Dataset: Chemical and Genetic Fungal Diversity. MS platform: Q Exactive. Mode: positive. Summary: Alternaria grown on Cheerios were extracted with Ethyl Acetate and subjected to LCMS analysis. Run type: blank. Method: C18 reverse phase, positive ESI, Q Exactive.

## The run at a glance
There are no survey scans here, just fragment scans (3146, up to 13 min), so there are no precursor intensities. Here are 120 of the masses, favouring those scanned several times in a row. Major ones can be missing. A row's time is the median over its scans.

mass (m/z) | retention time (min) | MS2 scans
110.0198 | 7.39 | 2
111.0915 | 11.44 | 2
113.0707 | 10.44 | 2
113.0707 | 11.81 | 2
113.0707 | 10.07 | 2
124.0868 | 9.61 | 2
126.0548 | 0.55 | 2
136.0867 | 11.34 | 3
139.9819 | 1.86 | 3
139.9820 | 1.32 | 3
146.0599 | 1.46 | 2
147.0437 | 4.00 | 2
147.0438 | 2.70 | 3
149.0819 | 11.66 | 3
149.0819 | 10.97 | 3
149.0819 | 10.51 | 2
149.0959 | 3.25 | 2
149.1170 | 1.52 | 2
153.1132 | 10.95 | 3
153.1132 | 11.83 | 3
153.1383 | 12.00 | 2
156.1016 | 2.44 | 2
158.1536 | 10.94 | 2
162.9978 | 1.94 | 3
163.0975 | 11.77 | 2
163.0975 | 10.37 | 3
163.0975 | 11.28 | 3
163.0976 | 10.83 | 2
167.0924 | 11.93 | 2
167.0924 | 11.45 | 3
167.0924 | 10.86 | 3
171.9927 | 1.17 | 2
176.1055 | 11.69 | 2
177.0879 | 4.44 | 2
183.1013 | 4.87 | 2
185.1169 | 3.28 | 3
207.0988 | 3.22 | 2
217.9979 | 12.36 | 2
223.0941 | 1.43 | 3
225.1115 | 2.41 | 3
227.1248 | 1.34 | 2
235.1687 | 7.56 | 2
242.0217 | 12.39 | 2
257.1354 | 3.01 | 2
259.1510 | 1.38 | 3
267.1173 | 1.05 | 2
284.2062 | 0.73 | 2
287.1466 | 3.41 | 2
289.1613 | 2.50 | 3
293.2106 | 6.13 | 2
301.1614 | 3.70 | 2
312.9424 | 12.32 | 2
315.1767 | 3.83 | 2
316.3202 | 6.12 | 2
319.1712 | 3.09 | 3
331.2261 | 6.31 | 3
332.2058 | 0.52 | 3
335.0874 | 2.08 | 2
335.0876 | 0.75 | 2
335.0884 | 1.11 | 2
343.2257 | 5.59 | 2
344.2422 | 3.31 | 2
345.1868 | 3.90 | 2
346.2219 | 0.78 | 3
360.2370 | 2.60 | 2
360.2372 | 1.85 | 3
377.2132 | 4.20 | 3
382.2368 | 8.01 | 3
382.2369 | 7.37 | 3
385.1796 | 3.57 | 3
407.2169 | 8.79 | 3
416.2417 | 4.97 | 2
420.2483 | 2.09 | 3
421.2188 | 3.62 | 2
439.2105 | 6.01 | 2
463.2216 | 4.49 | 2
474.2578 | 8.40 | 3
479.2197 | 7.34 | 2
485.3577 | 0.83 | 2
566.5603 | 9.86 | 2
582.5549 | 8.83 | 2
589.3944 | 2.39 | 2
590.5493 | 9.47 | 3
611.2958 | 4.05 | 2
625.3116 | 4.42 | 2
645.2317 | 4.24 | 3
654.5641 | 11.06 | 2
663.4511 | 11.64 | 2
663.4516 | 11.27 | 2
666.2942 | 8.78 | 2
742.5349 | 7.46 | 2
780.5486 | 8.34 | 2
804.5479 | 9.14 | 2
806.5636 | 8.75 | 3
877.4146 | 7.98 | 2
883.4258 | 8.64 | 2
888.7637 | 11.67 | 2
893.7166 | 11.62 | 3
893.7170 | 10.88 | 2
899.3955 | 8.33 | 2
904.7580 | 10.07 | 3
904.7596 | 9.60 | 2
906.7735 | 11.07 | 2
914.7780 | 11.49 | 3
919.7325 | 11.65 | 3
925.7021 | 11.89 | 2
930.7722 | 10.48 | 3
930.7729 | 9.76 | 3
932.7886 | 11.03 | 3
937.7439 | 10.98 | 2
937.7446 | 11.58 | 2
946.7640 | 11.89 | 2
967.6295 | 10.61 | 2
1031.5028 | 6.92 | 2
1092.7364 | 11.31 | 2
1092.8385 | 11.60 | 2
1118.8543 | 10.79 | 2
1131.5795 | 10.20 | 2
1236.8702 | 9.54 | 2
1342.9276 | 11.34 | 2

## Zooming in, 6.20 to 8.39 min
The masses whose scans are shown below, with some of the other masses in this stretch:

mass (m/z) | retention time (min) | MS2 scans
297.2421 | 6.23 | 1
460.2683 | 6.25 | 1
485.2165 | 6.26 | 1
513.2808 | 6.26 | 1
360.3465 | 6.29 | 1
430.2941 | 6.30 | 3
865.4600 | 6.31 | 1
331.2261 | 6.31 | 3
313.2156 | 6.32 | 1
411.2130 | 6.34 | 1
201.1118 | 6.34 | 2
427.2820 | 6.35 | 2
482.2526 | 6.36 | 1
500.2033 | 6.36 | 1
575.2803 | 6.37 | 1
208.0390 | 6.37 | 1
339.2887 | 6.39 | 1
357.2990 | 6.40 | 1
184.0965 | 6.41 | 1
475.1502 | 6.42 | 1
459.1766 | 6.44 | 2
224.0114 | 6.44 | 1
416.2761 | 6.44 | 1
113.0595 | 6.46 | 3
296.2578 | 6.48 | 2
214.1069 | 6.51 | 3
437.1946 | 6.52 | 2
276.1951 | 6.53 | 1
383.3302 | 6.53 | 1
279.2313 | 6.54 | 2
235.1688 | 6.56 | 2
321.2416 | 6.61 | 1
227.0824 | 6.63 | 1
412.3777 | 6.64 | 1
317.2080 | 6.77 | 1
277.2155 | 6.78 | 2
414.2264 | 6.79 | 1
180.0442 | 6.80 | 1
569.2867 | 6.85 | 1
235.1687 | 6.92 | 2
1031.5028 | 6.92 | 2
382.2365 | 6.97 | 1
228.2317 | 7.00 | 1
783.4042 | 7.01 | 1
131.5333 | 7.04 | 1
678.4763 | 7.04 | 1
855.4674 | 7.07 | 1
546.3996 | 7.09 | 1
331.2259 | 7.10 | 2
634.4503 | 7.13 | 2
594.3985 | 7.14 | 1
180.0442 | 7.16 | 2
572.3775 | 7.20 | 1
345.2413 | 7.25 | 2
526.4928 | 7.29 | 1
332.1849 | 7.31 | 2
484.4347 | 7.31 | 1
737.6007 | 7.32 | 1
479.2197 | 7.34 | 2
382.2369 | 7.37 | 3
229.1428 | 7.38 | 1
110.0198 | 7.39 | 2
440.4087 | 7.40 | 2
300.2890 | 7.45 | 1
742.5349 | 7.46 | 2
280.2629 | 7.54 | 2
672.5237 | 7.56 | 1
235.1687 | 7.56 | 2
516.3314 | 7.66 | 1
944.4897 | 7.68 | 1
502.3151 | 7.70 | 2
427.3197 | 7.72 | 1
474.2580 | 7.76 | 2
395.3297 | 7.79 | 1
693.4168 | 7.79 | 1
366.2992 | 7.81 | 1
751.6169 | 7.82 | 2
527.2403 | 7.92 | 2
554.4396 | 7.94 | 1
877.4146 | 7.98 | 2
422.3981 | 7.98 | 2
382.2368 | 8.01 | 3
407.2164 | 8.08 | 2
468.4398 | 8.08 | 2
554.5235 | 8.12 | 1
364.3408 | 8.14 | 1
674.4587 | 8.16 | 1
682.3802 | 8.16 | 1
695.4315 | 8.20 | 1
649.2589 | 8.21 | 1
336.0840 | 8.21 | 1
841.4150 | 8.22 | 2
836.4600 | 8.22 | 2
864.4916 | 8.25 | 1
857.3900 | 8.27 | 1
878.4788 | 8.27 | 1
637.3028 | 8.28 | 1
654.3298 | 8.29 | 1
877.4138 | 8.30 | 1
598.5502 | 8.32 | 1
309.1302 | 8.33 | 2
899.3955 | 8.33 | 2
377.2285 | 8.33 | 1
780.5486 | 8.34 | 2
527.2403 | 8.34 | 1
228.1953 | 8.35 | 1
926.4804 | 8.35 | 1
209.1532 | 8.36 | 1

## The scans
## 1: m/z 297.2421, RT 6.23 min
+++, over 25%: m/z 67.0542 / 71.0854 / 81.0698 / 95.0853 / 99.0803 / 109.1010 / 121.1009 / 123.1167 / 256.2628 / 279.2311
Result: Composition C18H33O3+; not identified further. Estimated probability 1.00.
Peak assignments: 279.2311 C18H31O2+; 123.1167 C9H15+; 121.1009 C9H13+; 109.1010 C8H13+; 99.0803 C6H11O+; 95.0853 C7H11+; 81.0698 C6H9+; 71.0854 C5H11+; 67.0542 C5H7+

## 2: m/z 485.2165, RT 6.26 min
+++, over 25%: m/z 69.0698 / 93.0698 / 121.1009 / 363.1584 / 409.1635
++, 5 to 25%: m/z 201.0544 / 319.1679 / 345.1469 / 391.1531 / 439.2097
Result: Likely formula C27H32O8 ([M+H]+, ion C27H33O8+). Estimated probability 0.81.
Peak assignments: 439.2097 C26H31O6+; 409.1635 C24H25O6+; 391.1531 C24H23O5+; 363.1584 C23H23O4+; 319.1679 C22H23O2+; 201.0544 C12H9O3+; 121.1009 C9H13+; 93.0698 C7H9+; 69.0698 C5H9+

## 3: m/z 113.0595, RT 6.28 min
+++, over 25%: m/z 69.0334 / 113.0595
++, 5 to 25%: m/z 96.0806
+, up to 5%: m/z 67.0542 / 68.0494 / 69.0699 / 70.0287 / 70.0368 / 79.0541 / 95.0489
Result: Composition C6H9O2+; not identified further. Estimated probability 1.00.
Peak assignments: 113.0595 C6H9O2+ (precursor); 69.0699 C5H9+; 69.0334 C4H5O+

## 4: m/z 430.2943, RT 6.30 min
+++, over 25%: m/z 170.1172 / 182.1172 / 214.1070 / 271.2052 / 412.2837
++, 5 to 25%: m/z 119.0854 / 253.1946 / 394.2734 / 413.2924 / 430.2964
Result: Level 2: C26H39NO4 | [M+H]+ | CCC(C)c1c(O)c(C(=O)C2C3C(C)CC(C)CC3C=CC2C2(C)OC2C)c(O)n1C.
Peak assignments: 430.2964 C26H40NO4+ (precursor); 412.2837 C26H38NO3+; 394.2734 C26H36NO2+; 214.1070 C10H16NO4+; 182.1172 C10H16NO2+; 170.1172 C9H16NO2+ from *c1c(O)c(C(C)CC)n(C)c1O; 119.0854 C9H11+

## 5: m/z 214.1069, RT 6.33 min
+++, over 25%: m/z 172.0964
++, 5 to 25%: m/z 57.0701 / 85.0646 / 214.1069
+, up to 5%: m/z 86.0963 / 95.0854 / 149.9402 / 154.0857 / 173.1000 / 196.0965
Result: Composition C10H16NO4+; not identified further. Estimated probability 1.00.
Peak assignments: 214.1069 C10H16NO4+ (precursor); 172.0964 C8H14NO3+; 86.0963 C5H12N+; 85.0646 C5H9O+; 57.0701 C4H9+

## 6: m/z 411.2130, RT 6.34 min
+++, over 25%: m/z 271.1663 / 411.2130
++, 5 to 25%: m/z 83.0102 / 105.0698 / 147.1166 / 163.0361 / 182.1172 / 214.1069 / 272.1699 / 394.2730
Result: Likely formula C23H32O5 ([M+Na]+, ion C23H32NaO5+). Estimated probability 0.88.
Peak assignments: 411.2130 C23H32NaO5+ (precursor); 271.1663 C16H24NaO2+; 163.0361 C7H8NaO3+; 147.1166 C11H15+; 105.0698 C8H9+; 83.0102 C2H4NaO2+
Ranked candidates for C23H32O5 [M+Na]+: Tricycloalternarene b, CC(=O)OCC(C)=CCCC(C)C1=CCC2(C)OC3=C(CC12)C(=O)C(O)CC3 (0.11); not listed (0.89)

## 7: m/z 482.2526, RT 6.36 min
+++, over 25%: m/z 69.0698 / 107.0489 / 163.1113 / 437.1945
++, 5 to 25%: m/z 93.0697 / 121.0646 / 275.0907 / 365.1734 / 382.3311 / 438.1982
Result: Ion formula probably C28H36NO6+. Estimated probability 0.63.
Peak assignments: 437.1945 C26H29O6+; 365.1734 C23H25O4+; 275.0907 C15H15O5+; 163.1113 C11H15O+; 121.0646 C8H9O+; 107.0489 C7H7O+; 93.0697 C7H9+; 69.0698 C5H9+

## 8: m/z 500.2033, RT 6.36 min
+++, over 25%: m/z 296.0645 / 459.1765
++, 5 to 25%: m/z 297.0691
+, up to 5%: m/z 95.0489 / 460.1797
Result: Ion formula probably C28H31NNaO6+. This ion alone may not settle the call. Estimated probability 0.82.
Peak assignments: 459.1765 C26H28NaO6+; 296.0645 C15H13NaO5+•

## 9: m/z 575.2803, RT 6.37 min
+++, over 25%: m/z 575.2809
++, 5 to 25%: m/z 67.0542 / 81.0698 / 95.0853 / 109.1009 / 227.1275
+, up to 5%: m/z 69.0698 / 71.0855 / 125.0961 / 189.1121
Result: By mass alone: 125.0961 C8H13O+, 109.1009 C8H13+, 95.0853 C7H11+, 81.0698 C6H9+, 71.0855 C5H11+, 69.0698 C5H9+, 67.0542 C5H7+. Tentative formulas, best first: C26H43N2O12+, score 0.31. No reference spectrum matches.

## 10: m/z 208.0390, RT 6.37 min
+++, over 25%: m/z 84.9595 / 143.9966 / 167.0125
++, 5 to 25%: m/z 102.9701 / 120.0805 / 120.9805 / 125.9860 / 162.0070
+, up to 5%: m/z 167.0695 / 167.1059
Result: Reads as calcium adduct ion (CaC7H10N3O2+). A better scan would help confirm this. Estimated probability 0.79.

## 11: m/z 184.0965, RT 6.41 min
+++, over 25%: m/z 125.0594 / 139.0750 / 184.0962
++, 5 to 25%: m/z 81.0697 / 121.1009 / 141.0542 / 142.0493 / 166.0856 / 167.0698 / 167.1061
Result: Composition C9H14NO3+; not identified further. Estimated probability 1.00.
Peak assignments: 184.0962 C9H14NO3+ (precursor); 167.0698 C9H11O3+; 166.0856 C9H12NO2+; 142.0493 C6H8NO3+; 141.0542 C7H9O3+; 139.0750 C8H11O2+; 125.0594 C7H9O2+; 81.0697 C6H9+

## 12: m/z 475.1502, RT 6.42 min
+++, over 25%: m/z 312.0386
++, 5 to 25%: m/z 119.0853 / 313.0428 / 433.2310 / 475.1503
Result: By mass alone: 119.0853 C9H11+. Tentative formulas, best first: C21H28N2NaO7S+, score 0.26. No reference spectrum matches.

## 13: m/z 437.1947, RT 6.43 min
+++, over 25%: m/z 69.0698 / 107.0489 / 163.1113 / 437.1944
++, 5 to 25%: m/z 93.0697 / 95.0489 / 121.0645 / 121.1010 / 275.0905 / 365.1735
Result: Ion formula probably C26H29O6+. Estimated probability 0.56.
Peak assignments: 437.1944 C26H29O6+ (precursor); 365.1735 C23H25O4+; 275.0905 C15H15O5+; 163.1113 C11H15O+; 121.1010 C9H13+; 121.0645 C8H9O+; 107.0489 C7H7O+; 95.0489 C6H7O+; 93.0697 C7H9+; 69.0698 C5H9+

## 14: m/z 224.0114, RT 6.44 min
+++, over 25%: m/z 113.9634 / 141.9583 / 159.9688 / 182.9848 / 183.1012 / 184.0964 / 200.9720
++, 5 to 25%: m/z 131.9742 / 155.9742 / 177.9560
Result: Reads as iron adduct ion (FeC7H10N3O2+). Estimated probability 0.90.

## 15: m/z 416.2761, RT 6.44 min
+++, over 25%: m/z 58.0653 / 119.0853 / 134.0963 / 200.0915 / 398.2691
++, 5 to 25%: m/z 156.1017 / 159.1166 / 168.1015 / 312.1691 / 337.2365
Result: By mass alone: 159.1166 C12H15+, 156.1017 C8H14NO2+, 134.0963 C9H12N+, 119.0853 C9H11+, 58.0653 C3H8N+. No confident formula. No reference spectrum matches.

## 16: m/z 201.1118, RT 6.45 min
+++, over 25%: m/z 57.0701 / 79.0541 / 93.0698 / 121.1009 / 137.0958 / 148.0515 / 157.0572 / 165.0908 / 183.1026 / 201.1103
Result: Likely formula C10H16O4 ([M+H]+, ion C10H17O4+). Estimated probability 0.80.
Peak assignments: 201.1103 C10H17O4+ (precursor); 165.0908 C10H13O2+; 137.0958 C9H13O+; 121.1009 C9H13+; 93.0698 C7H9+; 79.0541 C6H7+; 57.0701 C4H9+

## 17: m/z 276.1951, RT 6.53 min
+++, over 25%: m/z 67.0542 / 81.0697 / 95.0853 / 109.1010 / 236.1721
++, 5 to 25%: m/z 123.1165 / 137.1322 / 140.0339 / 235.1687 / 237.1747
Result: Composition C17H26NO2+; not identified further. Estimated probability 0.94.
Peak assignments: 235.1687 C15H23O2+; 137.1322 C10H17+; 123.1165 C9H15+; 109.1010 C8H13+; 95.0853 C7H11+; 81.0697 C6H9+; 67.0542 C5H7+

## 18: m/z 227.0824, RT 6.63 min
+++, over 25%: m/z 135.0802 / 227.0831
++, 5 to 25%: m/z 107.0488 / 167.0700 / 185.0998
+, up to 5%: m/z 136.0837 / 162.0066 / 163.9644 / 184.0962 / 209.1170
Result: By mass alone: 135.0802 C9H11O+, 107.0488 C7H7O+. Tentative formulas, best first: C11H16O3P+, score 0.19. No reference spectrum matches.

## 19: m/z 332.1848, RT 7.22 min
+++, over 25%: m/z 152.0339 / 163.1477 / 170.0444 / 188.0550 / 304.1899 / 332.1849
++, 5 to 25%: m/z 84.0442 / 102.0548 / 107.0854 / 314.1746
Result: Composition C19H26NO4+; not identified further. Estimated probability 1.00.
Peak assignments: 332.1849 C19H26NO4+ (precursor); 314.1746 C19H24NO3+; 304.1899 C18H26NO3+; 170.0444 C7H8NO4+; 163.1477 C12H19+; 152.0339 C7H6NO3+; 107.0854 C8H11+; 102.0548 C4H8NO2+; 84.0442 C4H6NO+

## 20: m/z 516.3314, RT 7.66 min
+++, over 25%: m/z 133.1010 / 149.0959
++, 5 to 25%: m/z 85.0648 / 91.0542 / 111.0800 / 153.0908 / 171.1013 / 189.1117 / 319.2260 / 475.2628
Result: Likely formula C30H42O6 ([M+NH4]+, ion C30H46NO6+). Estimated probability 0.73.
Peak assignments: 319.2260 C20H31O3+; 189.1117 C9H17O4+; 171.1013 C9H15O3+; 153.0908 C9H13O2+; 149.0959 C10H13O+; 133.1010 C10H13+; 111.0800 C7H11O+; 91.0542 C7H7+; 85.0648 C5H9O+

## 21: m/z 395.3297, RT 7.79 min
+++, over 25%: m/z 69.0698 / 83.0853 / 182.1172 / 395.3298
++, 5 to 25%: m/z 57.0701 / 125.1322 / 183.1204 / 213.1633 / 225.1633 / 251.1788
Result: Likely formula C28H42O ([M+H]+, ion C28H43O+). Estimated probability 0.75. Likely class: Steroids and steroid derivatives.
Peak assignments: 395.3298 C28H43O+ (precursor); 251.1788 C19H23+; 225.1633 C17H21+; 213.1633 C16H21+; 125.1322 C9H17+; 83.0853 C6H11+; 69.0698 C5H9+; 57.0701 C4H9+
Ranked candidates: CC(C)C(C)C=CC(C)C1CC=C2C3=C(CCC21C)C1(C)CCC(O)CC1=CC3 as [M+H]+ (0.34); Cerevisterol, CC(C)C(C)C=CC(C)C1CCC2C3=CC(O)C4(O)CC(O)CCC4(C)C3CCC21C as [M+H-2H2O]+ (0.14); not listed (0.52)

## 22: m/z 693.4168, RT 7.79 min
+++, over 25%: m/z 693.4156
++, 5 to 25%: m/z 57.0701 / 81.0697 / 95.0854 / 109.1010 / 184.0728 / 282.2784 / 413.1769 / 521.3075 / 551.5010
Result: Likely formula C36H62O11 ([M+Na]+, ion C36H62NaO11+). Estimated probability 0.81.
Peak assignments: 693.4156 C36H62NaO11+ (precursor); 521.3075 C27H46NaO8+; 413.1769 C18H30NaO9+; 109.1010 C8H13+; 95.0854 C7H11+; 81.0697 C6H9+; 57.0701 C4H9+

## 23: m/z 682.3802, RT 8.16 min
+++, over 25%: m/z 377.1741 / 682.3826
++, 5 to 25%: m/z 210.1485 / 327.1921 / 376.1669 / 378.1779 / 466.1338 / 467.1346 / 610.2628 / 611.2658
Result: No confident formula. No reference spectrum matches.

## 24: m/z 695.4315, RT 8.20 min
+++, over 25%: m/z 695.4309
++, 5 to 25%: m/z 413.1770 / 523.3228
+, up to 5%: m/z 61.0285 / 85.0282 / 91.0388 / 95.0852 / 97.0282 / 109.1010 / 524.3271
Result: By mass alone: 109.1010 C8H13+, 97.0282 C5H5O2+, 95.0852 C7H11+, 91.0388 C3H7O3+, 85.0282 C4H5O2+, 61.0285 C2H5O2+. No confident formula. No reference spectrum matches.

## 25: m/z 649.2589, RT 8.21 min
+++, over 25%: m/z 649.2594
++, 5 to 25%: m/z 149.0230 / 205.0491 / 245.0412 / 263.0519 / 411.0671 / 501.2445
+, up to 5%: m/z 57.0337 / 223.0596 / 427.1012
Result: Likely formula C34H42O11 ([M+Na]+, ion C34H42NaO11+). Estimated probability 0.78.
Peak assignments: 649.2594 C34H42NaO11+ (precursor); 501.2445 C26H38NaO8+; 427.1012 C22H19O9+; 411.0671 C19H16NaO9+; 263.0519 C11H12NaO6+; 245.0412 C11H10NaO5+; 223.0596 C11H11O5+; 205.0491 C11H9O4+; 149.0230 C8H5O3+; 57.0337 C3H5O+

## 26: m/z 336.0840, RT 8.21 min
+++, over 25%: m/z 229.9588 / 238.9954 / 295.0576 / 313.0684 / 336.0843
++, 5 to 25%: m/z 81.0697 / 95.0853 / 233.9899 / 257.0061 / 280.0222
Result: By mass alone: 95.0853 C7H11+, 81.0697 C6H9+. No confident formula. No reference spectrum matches.

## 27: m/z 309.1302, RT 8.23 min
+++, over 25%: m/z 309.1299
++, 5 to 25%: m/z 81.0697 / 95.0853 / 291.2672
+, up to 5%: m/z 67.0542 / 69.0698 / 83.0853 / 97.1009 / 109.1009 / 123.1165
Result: Ion formula probably C14H22NaO6+. Estimated probability 0.56.
Peak assignments: 309.1299 C14H22NaO6+ (precursor); 123.1165 C9H15+; 109.1009 C8H13+; 97.1009 C7H13+; 95.0853 C7H11+; 83.0853 C6H11+; 81.0697 C6H9+; 69.0698 C5H9+; 67.0542 C5H7+

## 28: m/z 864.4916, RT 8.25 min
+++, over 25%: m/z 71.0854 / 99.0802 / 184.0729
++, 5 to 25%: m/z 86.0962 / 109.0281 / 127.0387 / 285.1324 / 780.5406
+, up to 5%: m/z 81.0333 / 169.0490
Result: By mass alone: 127.0387 C6H7O3+, 109.0281 C6H5O2+, 99.0802 C6H11O+, 86.0962 C5H12N+, 71.0854 C5H11+. No confident formula. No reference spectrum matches.

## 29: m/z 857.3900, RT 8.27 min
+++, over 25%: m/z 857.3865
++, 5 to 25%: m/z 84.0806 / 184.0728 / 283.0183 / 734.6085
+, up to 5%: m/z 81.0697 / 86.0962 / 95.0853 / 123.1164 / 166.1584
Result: By mass alone: 166.1584 C11H20N+, 123.1164 C9H15+, 95.0853 C7H11+, 86.0962 C5H12N+, 84.0806 C5H10N+, 81.0697 C6H9+. Often a marker: 84.0806 (lysine or pipecolate immonium); isomers are possible. No confident formula. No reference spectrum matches.

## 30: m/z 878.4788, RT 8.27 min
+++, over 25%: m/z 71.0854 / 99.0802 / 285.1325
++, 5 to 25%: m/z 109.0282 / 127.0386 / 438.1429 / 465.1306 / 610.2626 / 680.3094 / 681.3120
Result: By mass alone: 127.0386 C6H7O3+, 109.0282 C6H5O2+, 99.0802 C6H11O+, 71.0854 C5H11+. No confident formula. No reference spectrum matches.

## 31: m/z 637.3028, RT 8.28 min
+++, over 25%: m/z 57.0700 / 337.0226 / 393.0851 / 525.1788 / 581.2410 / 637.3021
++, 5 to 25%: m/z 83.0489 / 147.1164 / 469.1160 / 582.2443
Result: Ion formula probably C33H51O8P2+. Estimated probability 0.58.
Peak assignments: 637.3021 C33H51O8P2+ (precursor); 581.2410 C29H43O8P2+; 525.1788 C25H35O8P2+; 469.1160 C21H27O8P2+; 393.0851 C15H23O8P2+; 337.0226 C11H15O8P2+; 147.1164 C11H15+; 83.0489 C5H7O+; 57.0700 C4H9+
Ranked candidates for C33H50O8P2 [M+H]+: CC(C)(C)c1ccc(OP2(=O)OCC3(CO2)COP(=O)(Oc2ccc(C(C)(C)C)cc2C(C)(C)C)OC3)c(C(C)(C)C)c1 (0.47); not listed (0.53)

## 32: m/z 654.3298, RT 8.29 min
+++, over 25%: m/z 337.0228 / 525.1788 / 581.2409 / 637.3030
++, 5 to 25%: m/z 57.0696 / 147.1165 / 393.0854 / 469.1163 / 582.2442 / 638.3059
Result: [M+NH4]+ of C33H50O8P2; best candidate, uncertain: CC(C)(C)c1ccc(OP2(=O)OCC3(CO2)COP(=O)(Oc2ccc(C(C)(C)C)cc2C(C)(C)C)OC3)c(C(C)(C)C)c1. Estimated probability 0.65. Likely class: Organic phosphoric acids and derivatives.
Peak assignments: 637.3030 C33H51O8P2+; 581.2409 C29H43O8P2+; 525.1788 C25H35O8P2+; 469.1163 C21H27O8P2+; 393.0854 C15H23O8P2+; 337.0228 C11H15O8P2+; 147.1165 C11H15+; 57.0696 C4H9+
Ranked candidates for C33H50O8P2 [M+NH4]+: CC(C)(C)c1ccc(OP2(=O)OCC3(CO2)COP(=O)(Oc2ccc(C(C)(C)C)cc2C(C)(C)C)OC3)c(C(C)(C)C)c1 (0.65); not listed (0.35)

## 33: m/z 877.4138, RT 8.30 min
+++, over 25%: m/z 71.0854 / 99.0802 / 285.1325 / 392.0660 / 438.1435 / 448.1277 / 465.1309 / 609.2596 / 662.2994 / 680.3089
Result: By mass alone: 99.0802 C6H11O+, 71.0854 C5H11+. No confident formula. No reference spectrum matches.

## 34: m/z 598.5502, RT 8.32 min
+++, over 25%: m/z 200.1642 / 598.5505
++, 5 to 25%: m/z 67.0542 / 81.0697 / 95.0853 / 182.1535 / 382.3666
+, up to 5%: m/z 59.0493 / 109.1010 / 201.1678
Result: Ion formula probably C35H72N3O4+. Estimated probability 0.50.
Peak assignments: 598.5505 C35H72N3O4+ (precursor); 382.3666 C24H48NO2+; 200.1642 C11H22NO2+; 182.1535 C11H20NO+; 109.1010 C8H13+; 95.0853 C7H11+; 81.0697 C6H9+; 67.0542 C5H7+; 59.0493 C3H7O+

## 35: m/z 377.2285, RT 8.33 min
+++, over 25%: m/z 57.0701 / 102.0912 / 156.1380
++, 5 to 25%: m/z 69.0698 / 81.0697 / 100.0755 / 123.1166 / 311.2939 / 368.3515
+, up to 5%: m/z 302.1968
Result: Ion formula probably C20H34NaO5+. This ion alone may not settle the call. Some main peaks are unassigned, so the spectrum may be mixed.

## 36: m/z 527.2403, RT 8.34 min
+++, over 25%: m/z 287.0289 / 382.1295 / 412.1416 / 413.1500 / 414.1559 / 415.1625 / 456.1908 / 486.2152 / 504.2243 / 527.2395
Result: No confident formula. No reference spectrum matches.

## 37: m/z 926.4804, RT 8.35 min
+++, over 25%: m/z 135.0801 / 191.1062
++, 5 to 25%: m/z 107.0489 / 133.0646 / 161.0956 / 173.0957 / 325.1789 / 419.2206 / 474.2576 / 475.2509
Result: [M+NH4]+ of C57H64O10; best candidate, uncertain: CC(C)(c1ccc(OCC(O)COc2ccc(C(C)(C)c3ccc(OCC4CO4)cc3)cc2)cc1)c1ccc(OCC(O)COc2ccc(C(C)(C)c3ccc(OCC4CO4)cc3)cc2)cc1. Estimated probability 0.65. Likely class: Benzene and substituted derivatives.
Peak assignments: 419.2206 C27H31O4+; 325.1789 C21H25O3+; 191.1062 C12H15O2+; 173.0957 C12H13O+; 161.0956 C11H13O+; 135.0801 C9H11O+; 133.0646 C9H9O+; 107.0489 C7H7O+
Ranked candidates for C57H64O10 [M+NH4]+: CC(C)(c1ccc(OCC(O)COc2ccc(C(C)(C)c3ccc(OCC4CO4)cc3)cc2)cc1)c1ccc(OCC(O)COc2ccc(C(C)(C)c3ccc(OCC4CO4)cc3)cc2)cc1 (0.65); not listed (0.35)

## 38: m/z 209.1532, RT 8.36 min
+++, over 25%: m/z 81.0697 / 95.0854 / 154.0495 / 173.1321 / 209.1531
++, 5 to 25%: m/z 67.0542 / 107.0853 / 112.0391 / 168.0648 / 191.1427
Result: Composition C13H21O2+; not identified further. Estimated probability 0.99.
Peak assignments: 209.1531 C13H21O2+ (precursor); 191.1427 C13H19O+; 173.1321 C13H17+; 107.0853 C8H11+; 95.0854 C7H11+; 81.0697 C6H9+; 67.0542 C5H7+

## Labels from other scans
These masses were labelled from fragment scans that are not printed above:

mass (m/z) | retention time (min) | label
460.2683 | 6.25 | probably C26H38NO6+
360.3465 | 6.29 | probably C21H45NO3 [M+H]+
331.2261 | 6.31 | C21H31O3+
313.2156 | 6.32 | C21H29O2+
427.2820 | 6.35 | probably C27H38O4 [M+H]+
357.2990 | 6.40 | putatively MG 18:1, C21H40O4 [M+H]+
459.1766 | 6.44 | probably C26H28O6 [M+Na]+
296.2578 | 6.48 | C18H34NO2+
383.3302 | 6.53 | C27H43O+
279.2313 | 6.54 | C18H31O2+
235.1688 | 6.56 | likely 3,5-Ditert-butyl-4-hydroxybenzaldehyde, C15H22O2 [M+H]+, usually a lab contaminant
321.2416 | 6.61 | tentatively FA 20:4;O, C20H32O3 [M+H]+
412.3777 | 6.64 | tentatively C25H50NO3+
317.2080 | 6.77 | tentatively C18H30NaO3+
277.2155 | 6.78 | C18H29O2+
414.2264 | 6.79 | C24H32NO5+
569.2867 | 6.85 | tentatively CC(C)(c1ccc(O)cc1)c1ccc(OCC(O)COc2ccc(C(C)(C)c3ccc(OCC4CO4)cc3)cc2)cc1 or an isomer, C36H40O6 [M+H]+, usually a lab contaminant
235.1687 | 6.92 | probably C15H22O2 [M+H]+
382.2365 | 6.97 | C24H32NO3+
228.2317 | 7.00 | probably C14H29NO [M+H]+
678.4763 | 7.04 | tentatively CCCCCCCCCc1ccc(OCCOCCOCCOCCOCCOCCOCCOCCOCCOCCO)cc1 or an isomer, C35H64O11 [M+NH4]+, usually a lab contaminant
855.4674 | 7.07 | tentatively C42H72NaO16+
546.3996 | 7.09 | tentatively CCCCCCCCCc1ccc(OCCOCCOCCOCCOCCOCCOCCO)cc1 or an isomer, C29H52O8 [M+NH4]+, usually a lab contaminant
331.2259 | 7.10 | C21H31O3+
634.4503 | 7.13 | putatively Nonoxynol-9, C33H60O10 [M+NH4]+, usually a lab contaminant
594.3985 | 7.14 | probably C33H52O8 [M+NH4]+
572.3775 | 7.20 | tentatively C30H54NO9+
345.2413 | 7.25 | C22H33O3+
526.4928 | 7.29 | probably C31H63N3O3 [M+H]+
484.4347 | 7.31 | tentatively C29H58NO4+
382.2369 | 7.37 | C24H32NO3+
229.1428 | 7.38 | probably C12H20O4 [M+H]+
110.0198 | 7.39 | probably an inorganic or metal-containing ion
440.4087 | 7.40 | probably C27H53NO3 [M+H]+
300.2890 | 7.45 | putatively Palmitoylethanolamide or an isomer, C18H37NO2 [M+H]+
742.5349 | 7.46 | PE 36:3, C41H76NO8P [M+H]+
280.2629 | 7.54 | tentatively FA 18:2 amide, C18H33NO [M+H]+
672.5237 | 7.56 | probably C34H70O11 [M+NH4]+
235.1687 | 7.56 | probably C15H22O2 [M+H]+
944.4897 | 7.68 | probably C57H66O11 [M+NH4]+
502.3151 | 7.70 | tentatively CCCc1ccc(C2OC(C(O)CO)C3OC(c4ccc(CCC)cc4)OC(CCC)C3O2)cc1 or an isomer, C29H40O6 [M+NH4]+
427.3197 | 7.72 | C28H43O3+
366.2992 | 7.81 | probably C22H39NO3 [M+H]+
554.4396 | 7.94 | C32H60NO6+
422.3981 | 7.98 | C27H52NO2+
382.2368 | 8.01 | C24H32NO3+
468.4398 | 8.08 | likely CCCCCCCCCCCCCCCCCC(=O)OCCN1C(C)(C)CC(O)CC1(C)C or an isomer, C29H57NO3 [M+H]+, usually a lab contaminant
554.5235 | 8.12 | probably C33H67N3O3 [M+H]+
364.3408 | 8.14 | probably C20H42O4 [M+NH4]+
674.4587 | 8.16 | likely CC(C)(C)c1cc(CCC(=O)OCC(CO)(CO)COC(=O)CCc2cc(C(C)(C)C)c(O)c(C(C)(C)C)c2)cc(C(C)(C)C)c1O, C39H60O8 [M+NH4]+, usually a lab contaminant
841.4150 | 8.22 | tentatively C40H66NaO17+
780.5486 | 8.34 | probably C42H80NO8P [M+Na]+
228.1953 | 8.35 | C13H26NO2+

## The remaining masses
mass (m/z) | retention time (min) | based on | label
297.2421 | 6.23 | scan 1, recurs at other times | C18H33O3+ (perhaps background, or a peak's tail)
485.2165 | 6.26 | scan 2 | probably C27H32O8 [M+H]+
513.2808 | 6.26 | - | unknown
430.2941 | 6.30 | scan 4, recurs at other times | putatively CCC(C)c1c(O)c(C(=O)C2C3C(C)CC(C)CC3C=CC2C2(C)OC2C)c(O)n1C, C26H39NO4 [M+H]+ (perhaps background, or a peak's tail)
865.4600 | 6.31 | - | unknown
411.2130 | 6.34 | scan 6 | probably C23H32O5 [M+Na]+
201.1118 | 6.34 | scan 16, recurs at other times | probably C10H16O4 [M+H]+ (perhaps background, or a peak's tail)
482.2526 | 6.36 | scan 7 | tentatively C28H36NO6+
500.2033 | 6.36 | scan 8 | tentatively C28H31NNaO6+
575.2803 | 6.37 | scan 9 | unknown
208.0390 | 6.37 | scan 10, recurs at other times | probably a calcium adduct ion (perhaps background, or a peak's tail)
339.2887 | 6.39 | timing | probably [M+H-H2O]+ of the molecule that gives 357.2990 (putatively MG 18:1)
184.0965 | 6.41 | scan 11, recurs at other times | C9H14NO3+ (perhaps background, or a peak's tail)
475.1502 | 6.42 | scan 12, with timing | probably [M+K]+ of the molecule that gives 459.1766 (C26H28O6)
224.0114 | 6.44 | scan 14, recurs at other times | probably an iron adduct ion (perhaps background, or a peak's tail)
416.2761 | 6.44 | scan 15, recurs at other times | unknown (perhaps background, or a peak's tail)
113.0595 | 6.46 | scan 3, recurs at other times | C6H9O2+ (perhaps background, or a peak's tail)
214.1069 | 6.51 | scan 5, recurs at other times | C10H16NO4+ (perhaps background, or a peak's tail)
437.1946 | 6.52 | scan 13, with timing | probably [M+H]+ of the molecule that gives 459.1766 (C26H28O6)
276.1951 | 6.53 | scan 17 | C17H26NO2+
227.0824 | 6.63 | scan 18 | unknown
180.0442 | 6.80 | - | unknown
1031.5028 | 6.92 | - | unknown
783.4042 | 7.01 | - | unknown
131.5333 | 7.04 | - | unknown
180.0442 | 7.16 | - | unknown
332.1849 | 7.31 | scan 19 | C19H26NO4+
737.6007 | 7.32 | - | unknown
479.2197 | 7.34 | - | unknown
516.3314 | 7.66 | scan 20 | probably C30H42O6 [M+NH4]+
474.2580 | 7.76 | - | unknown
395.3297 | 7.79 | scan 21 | probably C28H42O [M+H]+
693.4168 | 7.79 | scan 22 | probably C36H62O11 [M+Na]+
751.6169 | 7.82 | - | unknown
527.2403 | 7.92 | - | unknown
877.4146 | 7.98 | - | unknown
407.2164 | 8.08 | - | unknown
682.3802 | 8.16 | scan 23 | unknown
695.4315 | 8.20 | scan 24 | unknown
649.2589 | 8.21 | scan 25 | probably C34H42O11 [M+Na]+
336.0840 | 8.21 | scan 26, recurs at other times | unknown (perhaps background, or a peak's tail)
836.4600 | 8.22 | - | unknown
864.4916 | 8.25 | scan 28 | unknown
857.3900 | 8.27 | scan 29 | unknown
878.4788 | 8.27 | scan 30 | unknown
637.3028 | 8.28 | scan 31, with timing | probably [M+H]+ of the molecule that gives 654.3298 (C33H50O8P2), usually a lab contaminant
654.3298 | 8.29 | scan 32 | tentatively CC(C)(C)c1ccc(OP2(=O)OCC3(CO2)COP(=O)(Oc2ccc(C(C)(C)C)cc2C(C)(C)C)OC3)c(C(C)(C)C)c1, C33H50O8P2 [M+NH4]+, usually a lab contaminant
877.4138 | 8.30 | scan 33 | unknown
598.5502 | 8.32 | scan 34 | tentatively C35H72N3O4+
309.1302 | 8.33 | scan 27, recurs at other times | tentatively C14H22NaO6+ (perhaps background, or a peak's tail)
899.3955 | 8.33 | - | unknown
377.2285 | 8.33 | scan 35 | tentatively C20H34NaO5+ (the spectrum may be mixed)
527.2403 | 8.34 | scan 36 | unknown
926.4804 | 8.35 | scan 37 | tentatively CC(C)(c1ccc(OCC(O)COc2ccc(C(C)(C)c3ccc(OCC4CO4)cc3)cc2)cc1)c1ccc(OCC(O)COc2ccc(C(C)(C)c3ccc(OCC4CO4)cc3)cc2)cc1, C57H64O10 [M+NH4]+, usually a lab contaminant
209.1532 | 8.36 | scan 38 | C13H21O2+

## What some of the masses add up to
- At 6.40 min, 2 masses probably come from one molecule, putatively MG 18:1 (C21H40O4): 357.2990 [M+H]+ and 339.2887 [M+H-H2O]+.
- At 6.44 min, 3 masses probably come from one molecule, C26H28O6: 459.1766 [M+Na]+, 437.1946 [M+H]+ and 475.1502 [M+K]+.
- At 8.29 min, 2 masses probably come from one molecule, tentatively CC(C)(C)c1ccc(OP2(=O)OCC3(CO2)COP(=O)(Oc2ccc(C(C)(C)C)cc2C(C)(C)C)OC3)c(C(C)(C)C)c1 (C33H50O8P2), usually a lab contaminant: 654.3298 [M+NH4]+ and 637.3028 [M+H]+.